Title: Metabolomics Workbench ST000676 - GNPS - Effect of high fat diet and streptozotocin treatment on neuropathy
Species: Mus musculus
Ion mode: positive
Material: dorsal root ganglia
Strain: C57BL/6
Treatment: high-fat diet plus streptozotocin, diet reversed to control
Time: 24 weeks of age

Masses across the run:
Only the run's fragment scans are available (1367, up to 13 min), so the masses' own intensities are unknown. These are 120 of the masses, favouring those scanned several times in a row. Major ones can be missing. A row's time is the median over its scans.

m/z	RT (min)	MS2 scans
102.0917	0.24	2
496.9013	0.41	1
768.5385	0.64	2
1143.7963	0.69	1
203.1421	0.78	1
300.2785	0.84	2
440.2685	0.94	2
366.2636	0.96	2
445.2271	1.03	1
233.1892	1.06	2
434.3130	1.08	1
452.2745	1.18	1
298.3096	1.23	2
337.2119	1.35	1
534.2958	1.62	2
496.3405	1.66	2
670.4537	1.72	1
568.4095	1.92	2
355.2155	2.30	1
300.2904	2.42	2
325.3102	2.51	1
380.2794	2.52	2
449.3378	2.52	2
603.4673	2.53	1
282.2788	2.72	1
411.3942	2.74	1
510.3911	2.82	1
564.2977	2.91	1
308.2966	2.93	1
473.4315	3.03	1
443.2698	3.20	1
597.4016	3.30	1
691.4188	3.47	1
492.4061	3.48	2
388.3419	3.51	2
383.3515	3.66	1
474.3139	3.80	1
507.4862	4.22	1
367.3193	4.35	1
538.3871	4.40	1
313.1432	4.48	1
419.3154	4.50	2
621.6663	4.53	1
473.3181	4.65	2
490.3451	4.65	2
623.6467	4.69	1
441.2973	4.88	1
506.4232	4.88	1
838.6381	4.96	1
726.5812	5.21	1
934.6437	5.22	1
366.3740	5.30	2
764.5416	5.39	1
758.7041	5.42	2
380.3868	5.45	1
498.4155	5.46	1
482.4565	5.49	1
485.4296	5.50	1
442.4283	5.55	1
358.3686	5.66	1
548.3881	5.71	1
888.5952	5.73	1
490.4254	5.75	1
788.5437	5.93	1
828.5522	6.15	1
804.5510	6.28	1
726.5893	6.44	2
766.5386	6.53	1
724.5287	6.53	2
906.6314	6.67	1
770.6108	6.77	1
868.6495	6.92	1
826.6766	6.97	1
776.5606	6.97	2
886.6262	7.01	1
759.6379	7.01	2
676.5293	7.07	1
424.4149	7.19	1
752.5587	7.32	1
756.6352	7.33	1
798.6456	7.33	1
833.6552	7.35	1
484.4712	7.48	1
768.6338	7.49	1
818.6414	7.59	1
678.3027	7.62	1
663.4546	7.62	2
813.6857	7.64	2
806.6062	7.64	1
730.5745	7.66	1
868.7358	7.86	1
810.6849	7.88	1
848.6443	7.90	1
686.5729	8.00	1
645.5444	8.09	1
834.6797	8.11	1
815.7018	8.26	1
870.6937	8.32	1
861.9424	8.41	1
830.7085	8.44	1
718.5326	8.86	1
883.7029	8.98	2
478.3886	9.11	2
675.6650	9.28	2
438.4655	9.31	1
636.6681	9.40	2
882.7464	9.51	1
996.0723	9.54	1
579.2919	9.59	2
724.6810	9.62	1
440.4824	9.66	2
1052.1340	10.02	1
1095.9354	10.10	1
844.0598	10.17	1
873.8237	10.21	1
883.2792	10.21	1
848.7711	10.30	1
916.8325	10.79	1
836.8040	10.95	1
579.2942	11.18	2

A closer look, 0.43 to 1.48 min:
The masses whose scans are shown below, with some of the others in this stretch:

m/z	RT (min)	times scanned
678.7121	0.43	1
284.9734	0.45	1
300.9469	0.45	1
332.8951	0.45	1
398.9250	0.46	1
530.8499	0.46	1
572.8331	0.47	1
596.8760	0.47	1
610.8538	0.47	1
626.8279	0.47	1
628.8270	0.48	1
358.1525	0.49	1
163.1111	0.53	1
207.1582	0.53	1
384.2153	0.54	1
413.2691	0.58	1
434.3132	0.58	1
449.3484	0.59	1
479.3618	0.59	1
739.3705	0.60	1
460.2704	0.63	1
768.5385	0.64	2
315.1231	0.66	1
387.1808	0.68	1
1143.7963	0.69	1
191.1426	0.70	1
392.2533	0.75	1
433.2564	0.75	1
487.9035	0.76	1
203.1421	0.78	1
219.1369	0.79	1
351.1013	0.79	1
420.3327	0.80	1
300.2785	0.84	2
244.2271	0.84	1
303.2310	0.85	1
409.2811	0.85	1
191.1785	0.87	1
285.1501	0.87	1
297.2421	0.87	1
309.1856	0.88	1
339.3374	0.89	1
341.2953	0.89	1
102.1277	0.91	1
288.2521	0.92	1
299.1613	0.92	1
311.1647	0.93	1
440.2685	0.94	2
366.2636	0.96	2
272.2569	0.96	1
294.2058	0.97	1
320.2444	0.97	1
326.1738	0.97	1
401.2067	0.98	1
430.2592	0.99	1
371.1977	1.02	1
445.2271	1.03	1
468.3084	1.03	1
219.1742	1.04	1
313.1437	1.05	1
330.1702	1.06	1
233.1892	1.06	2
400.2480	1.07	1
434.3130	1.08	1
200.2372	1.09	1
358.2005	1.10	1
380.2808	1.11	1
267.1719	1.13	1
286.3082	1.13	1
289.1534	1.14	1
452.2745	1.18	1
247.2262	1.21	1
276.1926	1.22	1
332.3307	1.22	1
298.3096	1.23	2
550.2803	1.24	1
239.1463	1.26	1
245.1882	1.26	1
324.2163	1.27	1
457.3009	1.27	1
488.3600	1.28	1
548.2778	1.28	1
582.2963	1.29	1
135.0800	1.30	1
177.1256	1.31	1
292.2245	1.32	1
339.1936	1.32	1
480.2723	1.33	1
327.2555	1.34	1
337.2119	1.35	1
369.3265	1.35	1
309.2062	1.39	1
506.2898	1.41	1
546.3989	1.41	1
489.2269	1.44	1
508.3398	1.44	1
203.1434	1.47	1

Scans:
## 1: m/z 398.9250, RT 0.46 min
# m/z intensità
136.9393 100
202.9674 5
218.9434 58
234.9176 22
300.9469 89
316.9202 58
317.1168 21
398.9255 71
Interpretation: Reads as inorganic or metal-containing ion. Confidence 0.80.

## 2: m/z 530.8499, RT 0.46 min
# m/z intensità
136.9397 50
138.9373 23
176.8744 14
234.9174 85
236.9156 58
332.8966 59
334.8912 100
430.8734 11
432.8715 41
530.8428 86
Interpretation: Reads as inorganic or metal-containing ion. Confidence 0.80.

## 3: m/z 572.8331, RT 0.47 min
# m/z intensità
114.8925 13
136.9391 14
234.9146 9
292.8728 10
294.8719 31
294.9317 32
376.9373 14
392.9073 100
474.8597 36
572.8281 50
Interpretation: Reads as inorganic or metal-containing ion. Confidence 0.80.

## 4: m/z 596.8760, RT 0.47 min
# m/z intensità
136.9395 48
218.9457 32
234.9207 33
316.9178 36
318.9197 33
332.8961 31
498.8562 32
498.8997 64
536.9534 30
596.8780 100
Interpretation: Reads as inorganic or metal-containing ion. This scan alone may not settle the call. Confidence 0.78.

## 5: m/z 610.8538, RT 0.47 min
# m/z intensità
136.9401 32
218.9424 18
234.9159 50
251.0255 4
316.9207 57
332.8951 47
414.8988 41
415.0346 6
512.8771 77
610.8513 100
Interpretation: Reads as inorganic or metal-containing ion. Confidence 0.80.

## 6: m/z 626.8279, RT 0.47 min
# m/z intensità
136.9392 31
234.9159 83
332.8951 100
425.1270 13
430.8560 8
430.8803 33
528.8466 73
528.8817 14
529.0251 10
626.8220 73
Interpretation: Reads as inorganic or metal-containing ion. Confidence 0.80.

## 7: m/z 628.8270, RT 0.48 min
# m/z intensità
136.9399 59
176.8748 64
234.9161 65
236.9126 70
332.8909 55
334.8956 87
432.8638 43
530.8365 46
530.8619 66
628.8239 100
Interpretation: Reads as inorganic or metal-containing ion. This scan alone may not settle the call. Confidence 0.73.

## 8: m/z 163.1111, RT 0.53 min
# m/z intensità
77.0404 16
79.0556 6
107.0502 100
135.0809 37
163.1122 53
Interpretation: The ion is C11H15O+. This scan alone may not settle the call.

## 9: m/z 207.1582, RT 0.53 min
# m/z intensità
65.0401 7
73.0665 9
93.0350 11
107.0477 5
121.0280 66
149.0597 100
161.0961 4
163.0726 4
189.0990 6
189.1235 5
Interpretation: Ion formula probably C10H23O4+. This scan alone may not settle the call. Much of the strong signal is not assigned to this ion.

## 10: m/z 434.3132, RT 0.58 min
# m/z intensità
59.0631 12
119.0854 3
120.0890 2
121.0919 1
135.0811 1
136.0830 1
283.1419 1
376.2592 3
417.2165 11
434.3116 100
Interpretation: Ion formula probably C23H40N5O3+. This ion alone may not settle the call.

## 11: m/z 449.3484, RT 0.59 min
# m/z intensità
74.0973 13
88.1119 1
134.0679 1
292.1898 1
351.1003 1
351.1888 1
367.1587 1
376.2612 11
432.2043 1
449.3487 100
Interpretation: Fragments with one fitting formula: 74.0973 C4H12N+. Candidate ion formulas, none certain: C25H45N4O3+, score 0.29. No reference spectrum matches.

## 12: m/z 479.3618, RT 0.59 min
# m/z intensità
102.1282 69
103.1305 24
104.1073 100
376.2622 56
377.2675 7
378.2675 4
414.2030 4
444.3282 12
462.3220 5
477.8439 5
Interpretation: Fragments with one fitting formula: 104.1073 C5H14NO+, 102.1282 C6H16N+. Candidate ion formulas, none certain: C31H47N2O2+, score 0.15. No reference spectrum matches.

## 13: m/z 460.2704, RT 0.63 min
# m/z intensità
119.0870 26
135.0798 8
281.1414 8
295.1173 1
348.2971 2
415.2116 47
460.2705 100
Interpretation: Ion formula probably C26H38NO6+. Confidence 0.59.
Peak assignments: 135.0798 C9H11O+; 281.1414 C18H19NO2+•; 415.2116 C24H31O6+ (loss of C2H7N); 460.2705 precursor

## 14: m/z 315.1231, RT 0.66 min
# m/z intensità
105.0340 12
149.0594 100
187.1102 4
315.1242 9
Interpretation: Likely Diethylene glycol dibenzoate, O=C(OCCOCCOC(=O)c1ccccc1)c1ccccc1 (C18H18O5, [M+H]+). Confidence 0.89. Class: Benzene and substituted derivatives.
Chance of each structure for C18H18O5 [M+H]+: Diethylene glycol dibenzoate, O=C(OCCOCCOC(=O)c1ccccc1)c1ccccc1: 0.89; something else: 0.11
Peak assignments: 105.0340 C7H5O+ benzoyl; 149.0594 C9H9O2+ (piece *CCOC(=O)c1ccccc1); 315.1242 precursor

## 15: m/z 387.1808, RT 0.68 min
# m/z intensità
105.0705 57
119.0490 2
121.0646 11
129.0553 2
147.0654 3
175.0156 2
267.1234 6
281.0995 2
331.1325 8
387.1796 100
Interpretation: Tentatively Cc1ccc(C2OC3COC(c4ccc(C)cc4)OC3C(C(O)CO)O2)cc1 (C22H26O6, [M+H]+). Confidence 0.50.
Chance of each structure for C22H26O6 [M+H]+: Cc1ccc(C2OC3COC(c4ccc(C)cc4)OC3C(C(O)CO)O2)cc1: 0.50; Cc1ccc(C2OCC(C(O)C(O)C3COC(c4ccc(C)cc4)O3)O2)cc1: 0.05; something else: 0.45
Peak assignments: 105.0705 C8H9+; 121.0646 C8H9O+; 147.0654 C6H11O4+; 267.1234 C14H19O5+ (loss of C8H8O); 387.1796 precursor

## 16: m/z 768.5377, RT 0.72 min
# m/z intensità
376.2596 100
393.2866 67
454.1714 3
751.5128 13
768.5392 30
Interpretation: Ion formula probably C42H70N7O6+. This ion alone may not settle the call. Confidence 0.62.
Peak assignments: 376.2596 C21H34N3O3+; 393.2866 C21H37N4O3+; 751.5128 C42H67N6O6+ (loss of NH3); 768.5392 precursor

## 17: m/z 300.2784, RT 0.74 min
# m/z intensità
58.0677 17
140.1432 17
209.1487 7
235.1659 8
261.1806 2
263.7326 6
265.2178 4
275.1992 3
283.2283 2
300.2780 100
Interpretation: Formula: undetermined. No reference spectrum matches.

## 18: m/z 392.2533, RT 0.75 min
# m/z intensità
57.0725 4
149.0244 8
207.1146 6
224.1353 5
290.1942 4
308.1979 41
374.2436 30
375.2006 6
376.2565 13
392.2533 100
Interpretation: Likely formula C21H33N3O4 ([M+H]+, ion C21H34N3O4+). This scan alone may not settle the call. Confidence 0.76.
Chance of each structure for C21H33N3O4 [M+H]+: CC(C)(C)C(=O)Nc1cc(NC(=O)C(C)(C)C)c(O)c(NC(=O)C(C)(C)C)c1 (in silico): 0.14; something else: 0.86
Peak assignments: 374.2436 C21H32N3O3+ (loss of H2O); 392.2533 precursor

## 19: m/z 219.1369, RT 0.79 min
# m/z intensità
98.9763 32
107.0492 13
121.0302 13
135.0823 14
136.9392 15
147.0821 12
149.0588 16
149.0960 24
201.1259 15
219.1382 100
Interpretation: Ion formula probably C14H19O2+. This scan alone may not settle the call.

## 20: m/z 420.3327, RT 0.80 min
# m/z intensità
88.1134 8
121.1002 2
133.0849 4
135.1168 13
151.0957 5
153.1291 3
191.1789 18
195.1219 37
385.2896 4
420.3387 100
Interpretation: Candidate ion formulas, none certain: C22H46NO6+, score 0.77. Under C22H46NO6+: assigned product ions: 195.1219 C8H19O5+, 191.1789 C14H23+, 151.0957 C6H15O4+, 135.1168 C10H15+, 121.1002 C9H13+. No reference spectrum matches.

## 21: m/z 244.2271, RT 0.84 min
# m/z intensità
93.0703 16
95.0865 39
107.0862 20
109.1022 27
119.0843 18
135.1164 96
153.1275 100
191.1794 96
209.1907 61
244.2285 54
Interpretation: Ion formula probably C14H30NO2+. This scan alone may not settle the call.

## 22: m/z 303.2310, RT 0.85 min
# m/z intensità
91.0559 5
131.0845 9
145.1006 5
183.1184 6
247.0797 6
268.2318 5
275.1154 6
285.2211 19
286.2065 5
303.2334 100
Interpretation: The ion is C20H31O2+.

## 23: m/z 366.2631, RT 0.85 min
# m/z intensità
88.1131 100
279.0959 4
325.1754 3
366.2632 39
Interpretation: Ion formula probably C19H37NNaO4+. This ion alone may not settle the call.

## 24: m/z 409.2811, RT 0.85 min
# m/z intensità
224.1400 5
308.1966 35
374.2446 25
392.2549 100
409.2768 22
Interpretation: Ion formula probably C21H37N4O4+. Confidence 0.89.
Peak assignments: 224.1400 C11H18N3O2+ (loss of C10H19NO2); 308.1966 C16H26N3O3+ (loss of C5H11NO); 374.2446 C21H32N3O3+ (loss of H2O + NH3); 392.2549 C21H34N3O4+ (loss of NH3); 409.2768 precursor

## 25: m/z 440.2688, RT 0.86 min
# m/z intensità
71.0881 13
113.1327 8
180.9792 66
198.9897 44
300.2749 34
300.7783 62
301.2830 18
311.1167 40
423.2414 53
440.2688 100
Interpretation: Tentatively Docusate, CCCCC(CC)COC(=O)CC(C(=O)OCC(CC)CCCC)S(=O)(=O)O (C20H38O7S, [M+NH4]+). Confidence 0.51. Class: Fatty Acyls.
Chance of each structure for C20H38O7S [M+NH4]+: Docusate, CCCCC(CC)COC(=O)CC(C(=O)OCC(CC)CCCC)S(=O)(=O)O: 0.51; 1,4-dioctoxy-1,4-dioxobutane-2-sulfonic acid, CCCCCCCCOC(=O)CC(C(=O)OCCCCCCCC)S(=O)(=O)O: 0.07; 1,4-bis(6-methylheptoxy)-1,4-dioxobutane-2-sulfonic acid, CC(C)CCCCCOC(=O)CC(C(=O)OCCCCCC(C)C)S(=O)(=O)O: 0.06; 1,4-bis(2-methylheptoxy)-1,4-dioxobutane-2-sulfonic acid, CCCCCC(C)COC(=O)CC(C(=O)OCC(C)CCCCC)S(=O)(=O)O: 0.06; CC(COC(=O)CC(C(=O)OCC(C)CC(C)(C)C)S(=O)(=O)O)CC(C)(C)C: 0.05; something else: 0.25
Peak assignments: 113.1327 C8H17+; 180.9792 C4H5O6S+; 198.9897 C4H7O7S+; 311.1167 C12H23O7S+ (loss of C8H19N); 423.2414 C20H39O7S+ (loss of NH3); 440.2688 precursor

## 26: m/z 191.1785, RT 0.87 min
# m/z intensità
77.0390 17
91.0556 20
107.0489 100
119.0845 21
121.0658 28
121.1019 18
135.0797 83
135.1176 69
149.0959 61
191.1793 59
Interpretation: The ion is C14H23+. This scan alone may not settle the call.

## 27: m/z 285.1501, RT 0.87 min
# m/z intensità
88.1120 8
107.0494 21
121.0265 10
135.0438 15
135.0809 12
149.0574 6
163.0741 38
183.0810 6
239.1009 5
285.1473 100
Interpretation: Likely formula C18H20O3 ([M+H]+, ion C18H21O3+). Confidence 0.93.
Chance of each structure for C18H20O3 [M+H]+: 1,2-bis(4-ethoxyphenyl)ethanone, CCOc1ccc(CC(=O)c2ccc(OCC)cc2)cc1: 0.15; 2,2-bis(4-ethoxyphenyl)acetaldehyde, CCOc1ccc(C(C=O)c2ccc(OCC)cc2)cc1: 0.09; something else: 0.76
Peak assignments: 107.0494 C7H7O+ (loss of C11H14O2); 135.0438 C8H7O2+ (loss of C10H14O); 135.0809 C9H11O+ (loss of C9H10O2); 163.0741 C10H11O2+ (loss of C8H10O); 183.0810 C13H11O+ (loss of C5H10O2); 285.1473 precursor

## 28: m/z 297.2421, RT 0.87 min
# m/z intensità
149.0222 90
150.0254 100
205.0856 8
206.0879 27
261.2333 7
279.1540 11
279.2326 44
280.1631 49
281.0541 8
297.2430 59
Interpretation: Ion formula probably C18H33O3+. This ion alone may not settle the call.

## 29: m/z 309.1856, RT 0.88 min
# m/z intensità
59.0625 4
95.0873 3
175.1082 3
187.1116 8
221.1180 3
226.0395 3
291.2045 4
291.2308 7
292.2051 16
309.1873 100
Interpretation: Formula: undetermined. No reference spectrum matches.

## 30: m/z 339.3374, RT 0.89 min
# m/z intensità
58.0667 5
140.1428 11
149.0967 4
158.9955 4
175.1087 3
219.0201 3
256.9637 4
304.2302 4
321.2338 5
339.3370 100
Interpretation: Ion formula probably C21H43N2O+.

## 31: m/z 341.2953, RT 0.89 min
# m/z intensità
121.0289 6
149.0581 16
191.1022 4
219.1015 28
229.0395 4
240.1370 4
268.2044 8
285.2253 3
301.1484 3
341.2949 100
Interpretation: Ion formula probably C23H37N2+. This scan alone may not settle the call.

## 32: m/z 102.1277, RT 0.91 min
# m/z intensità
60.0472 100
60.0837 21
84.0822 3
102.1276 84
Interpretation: Ion formula probably C6H16N+.

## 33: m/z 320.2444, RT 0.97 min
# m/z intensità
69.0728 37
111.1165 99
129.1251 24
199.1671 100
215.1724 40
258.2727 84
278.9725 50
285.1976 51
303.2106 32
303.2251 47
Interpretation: Fragments with one fitting formula: 111.1165 C8H15+. Formula: undetermined. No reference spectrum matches.

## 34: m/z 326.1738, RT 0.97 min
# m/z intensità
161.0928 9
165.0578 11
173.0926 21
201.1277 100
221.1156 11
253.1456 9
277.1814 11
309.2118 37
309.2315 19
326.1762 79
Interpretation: Ion formula probably C20H24NO3+. This scan alone may not settle the call. Confidence 0.74.
Peak assignments: 165.0578 C12H7N+•; 201.1277 C14H17O+ (loss of C6H7NO2); 221.1156 C13H17O3+ (loss of C7H7N); 326.1762 precursor

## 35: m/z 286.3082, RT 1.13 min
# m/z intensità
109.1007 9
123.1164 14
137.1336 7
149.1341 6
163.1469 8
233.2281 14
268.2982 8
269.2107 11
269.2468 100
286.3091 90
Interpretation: Formula: undetermined. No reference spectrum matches.

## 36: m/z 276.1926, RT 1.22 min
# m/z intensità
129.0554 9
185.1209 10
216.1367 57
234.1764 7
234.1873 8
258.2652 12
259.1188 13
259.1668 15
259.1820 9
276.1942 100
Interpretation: Fragments with one fitting formula: 129.0554 C6H9O3+. Candidate ion formulas, none certain: C12H26N3O4+, score 0.10. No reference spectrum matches.

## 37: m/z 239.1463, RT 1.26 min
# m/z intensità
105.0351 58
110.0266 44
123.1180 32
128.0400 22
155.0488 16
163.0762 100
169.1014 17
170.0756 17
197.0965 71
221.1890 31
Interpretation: Formula: undetermined. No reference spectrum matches.

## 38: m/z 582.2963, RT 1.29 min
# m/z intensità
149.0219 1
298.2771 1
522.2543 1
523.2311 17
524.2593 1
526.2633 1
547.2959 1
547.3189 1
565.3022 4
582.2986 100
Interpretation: Ion formula probably C28H50KNO7P+. This ion alone may not settle the call.

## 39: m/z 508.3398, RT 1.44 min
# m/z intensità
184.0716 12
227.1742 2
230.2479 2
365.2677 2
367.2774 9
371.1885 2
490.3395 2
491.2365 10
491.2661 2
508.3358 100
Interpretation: Probably LPC 17:1, C25H50NO7P, as [M+H]+. Confidence 0.73.
Peak assignments: 230.2479 C14H32NO+; 365.2677 C22H37O4+; 508.3358 precursor

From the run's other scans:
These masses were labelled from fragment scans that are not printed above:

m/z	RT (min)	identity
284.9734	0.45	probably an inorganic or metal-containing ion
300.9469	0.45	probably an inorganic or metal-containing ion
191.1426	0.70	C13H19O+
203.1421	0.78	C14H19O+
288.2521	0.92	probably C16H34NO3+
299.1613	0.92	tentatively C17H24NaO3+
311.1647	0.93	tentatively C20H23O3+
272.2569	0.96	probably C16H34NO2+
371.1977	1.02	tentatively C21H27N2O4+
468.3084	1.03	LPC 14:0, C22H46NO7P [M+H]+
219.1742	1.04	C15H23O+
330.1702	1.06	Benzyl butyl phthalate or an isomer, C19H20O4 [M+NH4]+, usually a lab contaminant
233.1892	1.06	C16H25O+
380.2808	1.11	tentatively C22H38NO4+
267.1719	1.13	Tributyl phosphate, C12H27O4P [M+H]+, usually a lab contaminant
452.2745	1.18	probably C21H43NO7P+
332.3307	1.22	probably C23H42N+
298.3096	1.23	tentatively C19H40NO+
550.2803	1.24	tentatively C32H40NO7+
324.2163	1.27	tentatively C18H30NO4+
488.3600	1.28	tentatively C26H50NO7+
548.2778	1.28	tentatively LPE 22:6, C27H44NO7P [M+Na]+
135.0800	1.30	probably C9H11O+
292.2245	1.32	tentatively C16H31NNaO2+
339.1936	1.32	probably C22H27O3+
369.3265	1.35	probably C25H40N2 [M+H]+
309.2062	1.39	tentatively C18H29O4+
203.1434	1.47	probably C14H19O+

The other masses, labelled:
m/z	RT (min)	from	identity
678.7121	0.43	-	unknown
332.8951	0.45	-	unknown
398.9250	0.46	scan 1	probably an inorganic or metal-containing ion
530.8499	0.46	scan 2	probably an inorganic or metal-containing ion
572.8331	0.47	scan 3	probably an inorganic or metal-containing ion
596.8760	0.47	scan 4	probably an inorganic or metal-containing ion
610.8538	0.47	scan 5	probably an inorganic or metal-containing ion
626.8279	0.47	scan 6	probably an inorganic or metal-containing ion
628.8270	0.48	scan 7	probably an inorganic or metal-containing ion
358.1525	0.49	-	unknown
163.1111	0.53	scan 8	probably C11H15O+
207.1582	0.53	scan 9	tentatively C10H23O4+ (the spectrum may be mixed)
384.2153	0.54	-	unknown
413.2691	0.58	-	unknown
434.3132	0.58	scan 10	tentatively C23H40N5O3+
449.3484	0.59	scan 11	unknown
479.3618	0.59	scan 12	unknown
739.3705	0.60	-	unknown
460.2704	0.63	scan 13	tentatively C26H38NO6+
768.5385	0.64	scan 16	tentatively C42H70N7O6+
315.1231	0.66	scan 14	likely Diethylene glycol dibenzoate, C18H18O5 [M+H]+, usually a lab contaminant
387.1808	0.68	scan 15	tentatively Cc1ccc(C2OC3COC(c4ccc(C)cc4)OC3C(C(O)CO)O2)cc1, C22H26O6 [M+H]+
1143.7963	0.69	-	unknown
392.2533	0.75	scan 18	probably C21H33N3O4 [M+H]+
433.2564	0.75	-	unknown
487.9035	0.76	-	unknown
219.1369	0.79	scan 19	tentatively C14H19O2+
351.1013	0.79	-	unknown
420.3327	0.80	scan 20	unknown
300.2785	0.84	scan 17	unknown
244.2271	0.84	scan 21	tentatively C14H30NO2+
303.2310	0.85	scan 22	probably C20H31O2+
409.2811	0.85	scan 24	tentatively C21H37N4O4+
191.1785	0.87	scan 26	probably C14H23+
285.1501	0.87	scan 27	probably C18H20O3 [M+H]+
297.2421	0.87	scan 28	tentatively C18H33O3+
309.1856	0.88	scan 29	unknown
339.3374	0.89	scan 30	tentatively C21H43N2O+
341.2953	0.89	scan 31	tentatively C23H37N2+
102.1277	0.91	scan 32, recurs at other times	tentatively C6H16N+ (perhaps background, or a peak's tail)
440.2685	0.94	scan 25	tentatively Docusate, C20H38O7S [M+NH4]+, usually a lab contaminant
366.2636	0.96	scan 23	tentatively C19H37NNaO4+
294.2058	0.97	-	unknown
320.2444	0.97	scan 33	unknown
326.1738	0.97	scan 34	tentatively C20H24NO3+
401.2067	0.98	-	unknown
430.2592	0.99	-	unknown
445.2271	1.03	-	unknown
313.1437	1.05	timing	probably [M+H]+ of the molecule that gives 330.1702 (Benzyl butyl phthalate or an isomer), usually a lab contaminant
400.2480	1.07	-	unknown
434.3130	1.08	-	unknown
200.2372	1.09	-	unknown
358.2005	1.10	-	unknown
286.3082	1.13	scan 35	unknown
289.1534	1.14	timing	probably [M+Na]+ of the molecule that gives 267.1719 (Tributyl phosphate), usually a lab contaminant
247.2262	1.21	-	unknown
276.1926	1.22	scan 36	unknown
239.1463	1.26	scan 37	unknown
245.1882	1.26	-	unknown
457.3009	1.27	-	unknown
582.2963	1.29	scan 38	tentatively C28H50KNO7P+
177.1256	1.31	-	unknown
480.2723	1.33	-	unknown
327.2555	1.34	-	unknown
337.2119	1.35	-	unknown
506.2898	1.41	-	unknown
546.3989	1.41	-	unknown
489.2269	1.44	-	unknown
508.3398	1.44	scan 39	likely LPC 17:1, C25H50NO7P [M+H]+

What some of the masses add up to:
- At 1.06 min, 2 masses probably come from one molecule, Benzyl butyl phthalate or an isomer (C19H20O4), usually a lab contaminant: 330.1702 [M+NH4]+ and 313.1437 [M+H]+.
- At 1.13 min, 2 masses probably come from one molecule, Tributyl phosphate (C12H27O4P), usually a lab contaminant: 267.1719 [M+H]+ and 289.1534 [M+Na]+.